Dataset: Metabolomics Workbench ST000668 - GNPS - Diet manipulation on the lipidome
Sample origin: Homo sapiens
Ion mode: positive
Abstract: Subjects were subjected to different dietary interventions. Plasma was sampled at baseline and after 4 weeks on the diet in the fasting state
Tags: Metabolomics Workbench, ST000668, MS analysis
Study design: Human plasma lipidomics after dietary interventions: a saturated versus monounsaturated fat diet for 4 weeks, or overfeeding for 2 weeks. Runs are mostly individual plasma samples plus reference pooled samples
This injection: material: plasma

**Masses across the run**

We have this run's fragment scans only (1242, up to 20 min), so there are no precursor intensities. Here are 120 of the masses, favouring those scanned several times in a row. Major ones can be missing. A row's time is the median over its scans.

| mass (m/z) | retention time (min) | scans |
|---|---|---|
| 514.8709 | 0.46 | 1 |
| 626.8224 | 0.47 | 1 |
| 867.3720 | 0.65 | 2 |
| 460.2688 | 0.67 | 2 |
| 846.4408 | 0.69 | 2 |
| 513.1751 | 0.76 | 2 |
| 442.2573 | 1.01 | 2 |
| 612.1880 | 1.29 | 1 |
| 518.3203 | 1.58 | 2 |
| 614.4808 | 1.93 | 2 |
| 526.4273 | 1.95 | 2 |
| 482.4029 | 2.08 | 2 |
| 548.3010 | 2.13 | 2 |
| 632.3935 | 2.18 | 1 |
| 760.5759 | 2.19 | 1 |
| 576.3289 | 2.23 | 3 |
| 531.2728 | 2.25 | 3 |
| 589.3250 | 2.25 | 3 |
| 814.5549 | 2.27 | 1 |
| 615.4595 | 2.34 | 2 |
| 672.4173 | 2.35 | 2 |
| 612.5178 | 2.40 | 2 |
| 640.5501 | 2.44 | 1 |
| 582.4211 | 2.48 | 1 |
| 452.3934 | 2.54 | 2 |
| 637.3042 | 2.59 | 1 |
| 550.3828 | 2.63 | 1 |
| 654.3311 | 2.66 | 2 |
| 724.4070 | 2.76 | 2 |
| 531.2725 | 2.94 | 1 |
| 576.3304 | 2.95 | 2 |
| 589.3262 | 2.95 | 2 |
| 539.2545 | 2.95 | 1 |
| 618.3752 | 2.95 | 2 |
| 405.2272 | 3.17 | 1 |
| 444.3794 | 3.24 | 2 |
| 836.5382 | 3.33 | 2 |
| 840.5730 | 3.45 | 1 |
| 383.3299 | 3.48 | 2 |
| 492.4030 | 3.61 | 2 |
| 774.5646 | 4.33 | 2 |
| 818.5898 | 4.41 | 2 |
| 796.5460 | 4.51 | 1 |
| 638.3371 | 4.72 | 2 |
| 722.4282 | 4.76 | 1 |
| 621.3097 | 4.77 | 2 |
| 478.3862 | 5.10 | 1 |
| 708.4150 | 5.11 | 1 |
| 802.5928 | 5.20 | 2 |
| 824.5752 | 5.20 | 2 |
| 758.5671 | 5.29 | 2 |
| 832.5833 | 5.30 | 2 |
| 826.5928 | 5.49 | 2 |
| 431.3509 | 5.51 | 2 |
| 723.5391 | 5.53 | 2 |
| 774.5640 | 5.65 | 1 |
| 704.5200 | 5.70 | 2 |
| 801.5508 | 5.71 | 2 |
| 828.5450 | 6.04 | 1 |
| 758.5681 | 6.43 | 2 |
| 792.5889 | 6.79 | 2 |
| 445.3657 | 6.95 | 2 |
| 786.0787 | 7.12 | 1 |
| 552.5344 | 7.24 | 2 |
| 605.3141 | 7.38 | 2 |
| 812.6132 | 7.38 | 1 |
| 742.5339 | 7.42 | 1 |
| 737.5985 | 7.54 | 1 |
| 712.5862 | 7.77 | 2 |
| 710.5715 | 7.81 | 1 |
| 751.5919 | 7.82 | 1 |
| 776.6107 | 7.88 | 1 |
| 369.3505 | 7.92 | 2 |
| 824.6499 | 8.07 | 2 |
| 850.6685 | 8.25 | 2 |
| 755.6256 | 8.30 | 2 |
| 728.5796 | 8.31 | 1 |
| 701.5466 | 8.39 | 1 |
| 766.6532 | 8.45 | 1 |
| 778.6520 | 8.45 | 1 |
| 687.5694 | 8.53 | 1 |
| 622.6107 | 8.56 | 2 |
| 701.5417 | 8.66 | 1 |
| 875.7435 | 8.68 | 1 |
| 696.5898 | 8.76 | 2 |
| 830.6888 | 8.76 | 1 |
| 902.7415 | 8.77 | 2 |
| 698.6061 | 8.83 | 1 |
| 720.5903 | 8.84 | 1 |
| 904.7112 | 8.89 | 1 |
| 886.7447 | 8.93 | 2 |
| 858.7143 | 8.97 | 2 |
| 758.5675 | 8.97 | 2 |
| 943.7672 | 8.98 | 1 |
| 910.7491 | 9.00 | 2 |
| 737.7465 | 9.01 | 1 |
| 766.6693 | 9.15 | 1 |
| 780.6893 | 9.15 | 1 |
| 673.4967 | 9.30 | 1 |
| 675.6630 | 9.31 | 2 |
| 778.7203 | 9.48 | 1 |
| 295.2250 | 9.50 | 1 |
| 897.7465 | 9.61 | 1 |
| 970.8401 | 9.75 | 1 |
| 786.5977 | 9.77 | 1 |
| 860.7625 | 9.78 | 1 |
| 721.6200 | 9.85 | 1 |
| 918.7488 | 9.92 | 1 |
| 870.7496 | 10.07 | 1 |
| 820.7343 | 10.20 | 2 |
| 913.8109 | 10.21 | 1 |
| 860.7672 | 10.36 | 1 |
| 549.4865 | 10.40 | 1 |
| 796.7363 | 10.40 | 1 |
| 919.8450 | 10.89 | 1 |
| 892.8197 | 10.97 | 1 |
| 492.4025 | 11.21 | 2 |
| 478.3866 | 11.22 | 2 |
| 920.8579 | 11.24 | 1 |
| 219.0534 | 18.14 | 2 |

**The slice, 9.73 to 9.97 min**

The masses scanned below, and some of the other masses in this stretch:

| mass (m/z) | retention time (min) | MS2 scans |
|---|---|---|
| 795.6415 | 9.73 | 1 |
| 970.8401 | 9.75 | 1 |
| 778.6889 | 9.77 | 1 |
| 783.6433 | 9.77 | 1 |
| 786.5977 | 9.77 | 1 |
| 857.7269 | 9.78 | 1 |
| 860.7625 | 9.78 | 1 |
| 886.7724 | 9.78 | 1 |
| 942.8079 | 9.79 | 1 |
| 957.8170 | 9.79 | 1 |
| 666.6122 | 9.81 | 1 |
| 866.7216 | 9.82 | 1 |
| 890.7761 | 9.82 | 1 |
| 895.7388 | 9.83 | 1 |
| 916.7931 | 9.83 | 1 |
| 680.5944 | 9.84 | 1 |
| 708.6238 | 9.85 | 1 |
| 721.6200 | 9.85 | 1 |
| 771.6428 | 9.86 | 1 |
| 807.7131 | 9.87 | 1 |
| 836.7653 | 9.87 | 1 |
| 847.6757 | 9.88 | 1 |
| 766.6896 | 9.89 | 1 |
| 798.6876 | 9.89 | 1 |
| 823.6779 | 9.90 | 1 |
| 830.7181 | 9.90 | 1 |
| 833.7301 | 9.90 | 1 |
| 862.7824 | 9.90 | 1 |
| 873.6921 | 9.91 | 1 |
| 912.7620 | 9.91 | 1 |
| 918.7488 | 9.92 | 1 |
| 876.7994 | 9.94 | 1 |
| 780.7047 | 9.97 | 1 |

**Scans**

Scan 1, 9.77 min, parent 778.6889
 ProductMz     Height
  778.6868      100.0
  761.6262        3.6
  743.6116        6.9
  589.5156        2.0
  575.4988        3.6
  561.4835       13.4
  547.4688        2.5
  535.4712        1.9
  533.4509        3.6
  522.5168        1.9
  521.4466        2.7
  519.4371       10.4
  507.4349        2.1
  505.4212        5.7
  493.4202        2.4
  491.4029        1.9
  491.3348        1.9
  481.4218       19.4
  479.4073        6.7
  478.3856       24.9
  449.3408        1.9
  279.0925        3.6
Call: Assigned product ions: 561.4835 C36H65O4+, 519.4371 C33H59O4+, 505.4212 C32H57O4+, 481.4218 C30H57O4+, 479.4073 C30H55O4+, 478.3856 C29H52NO4+. Composition C48H92NO6+; not identified further. Estimated probability 1.00. Likely class: Glycerolipids.

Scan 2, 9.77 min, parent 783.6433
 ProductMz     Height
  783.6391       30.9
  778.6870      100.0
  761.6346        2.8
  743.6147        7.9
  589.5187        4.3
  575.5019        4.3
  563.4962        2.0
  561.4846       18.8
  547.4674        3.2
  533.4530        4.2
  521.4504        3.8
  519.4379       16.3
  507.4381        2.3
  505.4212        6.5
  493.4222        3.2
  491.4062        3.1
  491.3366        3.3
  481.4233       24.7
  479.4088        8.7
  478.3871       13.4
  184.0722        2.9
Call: Composition C48H88NaO6+; not identified further. Another ion of the same compound would help confirm this. Much of the strong signal is not assigned to this ion.

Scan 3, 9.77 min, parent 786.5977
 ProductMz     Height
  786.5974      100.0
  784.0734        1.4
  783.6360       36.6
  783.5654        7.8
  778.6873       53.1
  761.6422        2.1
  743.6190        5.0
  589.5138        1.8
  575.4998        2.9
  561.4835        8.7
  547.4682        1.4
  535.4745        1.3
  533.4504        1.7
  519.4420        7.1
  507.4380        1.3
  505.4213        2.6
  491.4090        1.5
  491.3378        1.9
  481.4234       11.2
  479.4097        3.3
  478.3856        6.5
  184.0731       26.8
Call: Peaks explained: 561.4835 C36H65O4+, 519.4420 C33H59O4+, 481.4234 C30H57O4+, 184.0731 C5H15NO4P+. phosphatidylcholine; PC 36:2; C44H84NO8P; [M+H]+. Only the total of carbons and double bonds is known.

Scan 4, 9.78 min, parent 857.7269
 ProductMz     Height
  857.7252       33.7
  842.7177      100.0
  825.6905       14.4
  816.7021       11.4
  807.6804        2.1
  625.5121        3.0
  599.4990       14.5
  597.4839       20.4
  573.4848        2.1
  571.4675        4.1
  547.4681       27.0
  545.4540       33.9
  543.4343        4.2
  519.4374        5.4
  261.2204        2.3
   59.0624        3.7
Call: Tentative composition C53H97N2O6+. Another ion of the same compound would help confirm this.

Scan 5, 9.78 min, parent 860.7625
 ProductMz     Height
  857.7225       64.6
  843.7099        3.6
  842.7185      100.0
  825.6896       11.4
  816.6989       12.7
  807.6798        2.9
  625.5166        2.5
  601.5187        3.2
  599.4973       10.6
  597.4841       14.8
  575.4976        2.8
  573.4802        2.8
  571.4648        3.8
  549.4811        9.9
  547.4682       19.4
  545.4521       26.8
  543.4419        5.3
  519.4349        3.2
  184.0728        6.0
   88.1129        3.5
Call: Tentative composition C54H102NO6+. This scan alone may not settle the call. Much of the strong signal is not assigned to this ion.

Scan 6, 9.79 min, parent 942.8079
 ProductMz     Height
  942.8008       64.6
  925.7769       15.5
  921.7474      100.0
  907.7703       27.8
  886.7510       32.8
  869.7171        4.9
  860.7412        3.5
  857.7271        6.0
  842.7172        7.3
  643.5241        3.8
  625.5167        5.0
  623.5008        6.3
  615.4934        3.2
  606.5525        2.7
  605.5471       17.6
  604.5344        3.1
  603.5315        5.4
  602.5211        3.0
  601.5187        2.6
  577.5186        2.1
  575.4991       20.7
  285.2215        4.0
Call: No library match. Formula: undetermined. Neutral losses: H2O + NH3 to 907.7703, C4H8 to 886.7510.

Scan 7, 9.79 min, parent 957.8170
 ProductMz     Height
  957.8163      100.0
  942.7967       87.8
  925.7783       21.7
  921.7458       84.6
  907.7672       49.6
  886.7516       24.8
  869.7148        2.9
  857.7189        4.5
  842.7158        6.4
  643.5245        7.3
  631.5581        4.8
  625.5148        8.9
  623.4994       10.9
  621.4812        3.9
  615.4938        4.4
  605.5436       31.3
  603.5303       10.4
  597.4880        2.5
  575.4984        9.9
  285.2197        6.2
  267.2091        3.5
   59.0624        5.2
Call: Composition C59H109N2O7+; not identified further. Another ion of the same compound would help confirm this. Estimated probability 0.91.

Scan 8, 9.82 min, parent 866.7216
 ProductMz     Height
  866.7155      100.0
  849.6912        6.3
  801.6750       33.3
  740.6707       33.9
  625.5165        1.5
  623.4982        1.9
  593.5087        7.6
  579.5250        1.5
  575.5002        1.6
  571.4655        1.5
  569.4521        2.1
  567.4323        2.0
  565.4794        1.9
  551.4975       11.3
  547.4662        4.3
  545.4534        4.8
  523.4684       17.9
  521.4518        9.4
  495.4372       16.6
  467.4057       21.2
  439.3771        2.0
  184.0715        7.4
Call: Fragments: 801.6750 C54H89O4+, 467.4057 C29H55O4+. Tentative composition C55H96NO6+. Estimated probability 0.81.

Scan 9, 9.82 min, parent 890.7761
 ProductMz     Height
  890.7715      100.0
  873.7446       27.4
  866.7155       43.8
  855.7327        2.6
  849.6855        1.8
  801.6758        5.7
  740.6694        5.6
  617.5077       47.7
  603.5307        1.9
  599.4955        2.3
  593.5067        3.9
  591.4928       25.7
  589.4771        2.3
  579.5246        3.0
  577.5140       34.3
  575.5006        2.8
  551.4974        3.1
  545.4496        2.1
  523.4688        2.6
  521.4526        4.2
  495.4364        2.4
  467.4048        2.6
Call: Peaks explained: 740.6694 C45H90NO6+, 591.4928 C37H67O5+, 577.5140 C37H69O4+, 521.4526 C33H61O4+. Composition C55H104NO7+; not identified further.

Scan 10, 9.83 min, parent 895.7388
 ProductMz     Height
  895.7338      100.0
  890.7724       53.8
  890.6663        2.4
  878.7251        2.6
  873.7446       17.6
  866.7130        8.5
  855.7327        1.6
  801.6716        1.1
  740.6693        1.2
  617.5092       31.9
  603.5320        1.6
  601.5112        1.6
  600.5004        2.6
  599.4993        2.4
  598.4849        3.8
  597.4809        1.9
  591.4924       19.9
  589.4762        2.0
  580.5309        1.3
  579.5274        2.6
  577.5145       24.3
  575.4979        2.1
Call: Tentative composition C57H99O7+. Another ion of the same compound would help confirm this.

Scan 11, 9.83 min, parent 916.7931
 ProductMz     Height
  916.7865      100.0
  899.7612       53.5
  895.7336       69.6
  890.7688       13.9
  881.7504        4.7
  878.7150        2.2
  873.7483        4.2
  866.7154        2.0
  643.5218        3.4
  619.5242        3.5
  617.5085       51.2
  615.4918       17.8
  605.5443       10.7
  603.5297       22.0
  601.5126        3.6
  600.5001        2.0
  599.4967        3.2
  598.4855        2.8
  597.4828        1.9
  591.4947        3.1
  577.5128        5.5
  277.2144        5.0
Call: Assigned ions: 899.7612 C57H103O7+, 617.5085 C39H69O5+, 603.5297 C39H71O4+. Composition C57H106NO7+; not identified further. Estimated probability 0.96.

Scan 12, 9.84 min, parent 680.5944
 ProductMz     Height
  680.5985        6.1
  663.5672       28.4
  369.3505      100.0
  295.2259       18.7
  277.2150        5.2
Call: Assigned ions: 663.5672 C45H75O3+, 369.3505 C27H45+, 295.2259 C18H31O3+. Ion C45H78NO3+, likely [M+NH4]+ of C45H74O3; structure open. Estimated probability 1.00.
Ranked candidates for C45H74O3 [M+NH4]+:
CCCCCc1oc(CCCCCCC(=O)OC2CCC3(C)C(=CCC4C3CCC3(C)C(C(C)CCCC(C)C)CCC43)C2)c(C)c1C 0.14
CCCc1oc(CCCCCCCCC(=O)OC2CCC3(C)C(=CCC4C3CCC3(C)C(C(C)CCCC(C)C)CCC43)C2)c(C)c1C 0.10
none of these 0.76

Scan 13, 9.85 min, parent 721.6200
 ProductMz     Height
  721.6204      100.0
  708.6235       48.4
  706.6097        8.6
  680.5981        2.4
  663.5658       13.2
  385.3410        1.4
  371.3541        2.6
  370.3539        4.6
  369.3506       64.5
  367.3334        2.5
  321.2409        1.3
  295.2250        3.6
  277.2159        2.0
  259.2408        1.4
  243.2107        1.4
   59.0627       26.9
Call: Composition C47H81N2O3+; not identified further. Another ion of the same compound would help confirm this.

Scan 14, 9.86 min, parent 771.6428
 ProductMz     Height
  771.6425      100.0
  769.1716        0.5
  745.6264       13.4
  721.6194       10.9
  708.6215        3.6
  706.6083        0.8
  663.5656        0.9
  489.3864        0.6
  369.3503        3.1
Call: Tentative composition C47H88NaO6+.

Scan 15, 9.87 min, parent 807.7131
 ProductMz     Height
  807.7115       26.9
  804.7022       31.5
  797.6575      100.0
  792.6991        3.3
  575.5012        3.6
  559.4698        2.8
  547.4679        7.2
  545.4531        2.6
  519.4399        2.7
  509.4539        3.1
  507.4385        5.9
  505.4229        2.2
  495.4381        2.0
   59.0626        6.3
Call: Composition C49H95N2O6+; not identified further. Another ion of the same compound would help confirm this. Much of the strong signal is not assigned to this ion.

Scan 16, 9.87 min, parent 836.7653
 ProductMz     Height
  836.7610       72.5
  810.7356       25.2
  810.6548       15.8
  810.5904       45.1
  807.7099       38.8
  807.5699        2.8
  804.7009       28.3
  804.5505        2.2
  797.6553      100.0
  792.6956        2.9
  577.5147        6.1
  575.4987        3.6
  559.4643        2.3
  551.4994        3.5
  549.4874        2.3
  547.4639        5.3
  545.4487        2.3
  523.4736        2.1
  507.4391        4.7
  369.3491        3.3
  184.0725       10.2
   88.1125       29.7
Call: Assigned ions: 577.5147 C37H69O4+, 507.4391 C32H59O4+. Tentative composition C52H102NO6+. Much of the strong signal is not assigned to this ion.

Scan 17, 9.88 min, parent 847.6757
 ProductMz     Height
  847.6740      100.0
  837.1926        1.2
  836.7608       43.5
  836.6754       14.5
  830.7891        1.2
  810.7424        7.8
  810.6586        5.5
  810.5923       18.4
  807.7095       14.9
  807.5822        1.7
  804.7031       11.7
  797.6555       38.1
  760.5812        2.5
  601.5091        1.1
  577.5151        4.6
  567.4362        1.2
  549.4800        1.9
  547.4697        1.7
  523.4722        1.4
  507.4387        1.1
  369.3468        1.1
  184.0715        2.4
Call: Tentative composition C53H92NaO6+. This scan alone may not settle the call.

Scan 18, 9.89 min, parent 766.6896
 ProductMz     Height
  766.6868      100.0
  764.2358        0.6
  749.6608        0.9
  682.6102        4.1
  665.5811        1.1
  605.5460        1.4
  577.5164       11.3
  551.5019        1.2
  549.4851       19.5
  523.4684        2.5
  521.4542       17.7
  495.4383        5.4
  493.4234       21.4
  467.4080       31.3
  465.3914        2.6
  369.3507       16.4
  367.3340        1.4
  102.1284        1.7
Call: Peaks explained: 549.4851 C35H65O4+, 521.4542 C33H61O4+, 493.4234 C31H57O4+, 467.4080 C29H55O4+. [M+NH4]+ of TG 44:1, C47H88O6 (rule-based lipid annotation).

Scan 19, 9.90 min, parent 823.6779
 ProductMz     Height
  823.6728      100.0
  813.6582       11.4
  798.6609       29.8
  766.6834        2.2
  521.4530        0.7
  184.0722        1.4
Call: Tentative composition C51H92NaO6+. This scan alone may not settle the call.

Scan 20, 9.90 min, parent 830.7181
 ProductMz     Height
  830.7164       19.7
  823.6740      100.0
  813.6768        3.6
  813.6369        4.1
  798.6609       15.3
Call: Tentative composition C52H96NO6+. Much of the strong signal is not assigned to this ion.

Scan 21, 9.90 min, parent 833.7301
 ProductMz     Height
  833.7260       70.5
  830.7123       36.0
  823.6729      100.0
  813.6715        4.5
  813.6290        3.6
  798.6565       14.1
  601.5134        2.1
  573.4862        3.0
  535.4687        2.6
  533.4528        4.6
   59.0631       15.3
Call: Tentative composition C51H97N2O6+. Another ion of the same compound would help confirm this. Much of the strong signal is not assigned to this ion.

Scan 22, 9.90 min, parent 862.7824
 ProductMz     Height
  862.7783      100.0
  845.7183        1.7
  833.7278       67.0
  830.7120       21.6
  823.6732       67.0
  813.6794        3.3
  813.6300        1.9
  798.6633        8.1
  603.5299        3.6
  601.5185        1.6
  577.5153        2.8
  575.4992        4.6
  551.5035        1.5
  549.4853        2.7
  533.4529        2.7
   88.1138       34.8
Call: Tentative composition C54H104NO6+. This scan alone may not settle the call. Much of the strong signal is not assigned to this ion.

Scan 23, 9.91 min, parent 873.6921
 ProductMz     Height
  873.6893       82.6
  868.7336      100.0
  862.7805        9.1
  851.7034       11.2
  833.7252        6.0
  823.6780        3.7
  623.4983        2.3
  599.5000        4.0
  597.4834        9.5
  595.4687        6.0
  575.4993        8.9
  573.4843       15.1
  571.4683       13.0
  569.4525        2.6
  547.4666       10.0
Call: Composition C55H94NaO6+; not identified further. Much of the strong signal is not assigned to this ion.

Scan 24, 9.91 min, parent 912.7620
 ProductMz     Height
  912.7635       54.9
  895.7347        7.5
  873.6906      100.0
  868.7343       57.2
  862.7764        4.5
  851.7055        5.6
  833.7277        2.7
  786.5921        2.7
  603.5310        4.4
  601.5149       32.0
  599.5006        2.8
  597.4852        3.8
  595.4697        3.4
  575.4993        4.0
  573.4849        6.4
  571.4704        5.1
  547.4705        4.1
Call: Peaks explained: 895.7347 C57H99O7+, 868.7343 C55H98NO6+, 601.5149 C39H69O4+, 573.4849 C37H65O4+. Tentative composition C57H102NO7+.

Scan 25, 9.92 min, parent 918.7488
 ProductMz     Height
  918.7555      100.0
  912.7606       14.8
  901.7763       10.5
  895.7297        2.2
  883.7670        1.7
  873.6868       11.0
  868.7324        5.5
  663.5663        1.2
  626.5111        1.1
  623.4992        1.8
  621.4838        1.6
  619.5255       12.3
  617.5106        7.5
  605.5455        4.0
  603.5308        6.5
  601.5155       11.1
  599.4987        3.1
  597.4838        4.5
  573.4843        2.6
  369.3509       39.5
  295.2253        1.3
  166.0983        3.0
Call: Peaks explained: 619.5255 C39H71O5+, 617.5106 C39H69O5+, 601.5155 C39H69O4+, 369.3509 C27H45+. Tentative composition C59H100NO6+.

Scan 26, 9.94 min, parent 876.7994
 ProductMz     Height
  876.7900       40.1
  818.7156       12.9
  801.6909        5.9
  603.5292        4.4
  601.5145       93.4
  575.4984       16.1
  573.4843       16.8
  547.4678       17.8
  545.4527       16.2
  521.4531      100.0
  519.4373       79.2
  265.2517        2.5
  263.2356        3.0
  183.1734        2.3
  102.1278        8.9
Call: Ion C55H106NO6+, likely [M+NH4]+ of C55H102O6; structure open. Estimated probability 0.91.

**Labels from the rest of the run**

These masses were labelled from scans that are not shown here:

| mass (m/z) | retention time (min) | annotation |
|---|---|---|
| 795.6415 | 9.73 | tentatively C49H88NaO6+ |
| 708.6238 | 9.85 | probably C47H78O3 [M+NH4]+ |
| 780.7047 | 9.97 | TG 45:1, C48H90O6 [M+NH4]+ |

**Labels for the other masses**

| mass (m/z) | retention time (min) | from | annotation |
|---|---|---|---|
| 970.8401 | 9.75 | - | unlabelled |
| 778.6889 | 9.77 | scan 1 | C48H92NO6+ |
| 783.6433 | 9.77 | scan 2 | probably C48H88NaO6+ (the spectrum may be mixed) |
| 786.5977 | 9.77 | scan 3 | PC 36:2, C44H84NO8P [M+H]+ |
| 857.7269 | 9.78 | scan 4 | tentatively C53H97N2O6+ |
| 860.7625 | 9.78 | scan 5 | tentatively C54H102NO6+ (the spectrum may be mixed) |
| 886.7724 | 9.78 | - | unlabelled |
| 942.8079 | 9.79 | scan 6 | unlabelled |
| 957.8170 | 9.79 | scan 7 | probably C59H109N2O7+ |
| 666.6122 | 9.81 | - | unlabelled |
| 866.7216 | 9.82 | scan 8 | tentatively C55H96NO6+ |
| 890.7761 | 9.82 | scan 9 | probably C55H104NO7+ |
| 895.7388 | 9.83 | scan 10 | tentatively C57H99O7+ |
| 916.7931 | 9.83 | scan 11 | C57H106NO7+ |
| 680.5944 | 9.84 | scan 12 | probably C45H74O3 [M+NH4]+ |
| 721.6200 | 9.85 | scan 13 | probably C47H81N2O3+ |
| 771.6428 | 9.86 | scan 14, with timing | probably [M+Na]+ of the molecule that gives 766.6896 (TG 44:1) |
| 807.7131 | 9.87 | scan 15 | probably C49H95N2O6+ (the spectrum may be mixed) |
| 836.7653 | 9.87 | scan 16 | tentatively C52H102NO6+ (the spectrum may be mixed) |
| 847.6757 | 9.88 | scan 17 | tentatively C53H92NaO6+ |
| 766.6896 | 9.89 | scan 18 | TG 44:1, C47H88O6 [M+NH4]+ |
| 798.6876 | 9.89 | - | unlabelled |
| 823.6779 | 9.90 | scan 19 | tentatively C51H92NaO6+ |
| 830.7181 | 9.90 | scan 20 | tentatively C52H96NO6+ (the spectrum may be mixed) |
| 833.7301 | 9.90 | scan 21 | tentatively C51H97N2O6+ (the spectrum may be mixed) |
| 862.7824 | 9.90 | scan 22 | tentatively C54H104NO6+ (the spectrum may be mixed) |
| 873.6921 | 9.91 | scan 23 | probably C55H94NaO6+ (the spectrum may be mixed) |
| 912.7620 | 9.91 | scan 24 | tentatively C57H102NO7+ |
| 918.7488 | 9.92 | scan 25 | tentatively C59H100NO6+ |
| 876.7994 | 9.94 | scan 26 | probably C55H102O6 [M+NH4]+ |

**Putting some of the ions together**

- At 9.89 min, 2 masses probably come from one molecule, TG 44:1 (C47H88O6): 766.6896 [M+NH4]+ and 771.6428 [M+Na]+.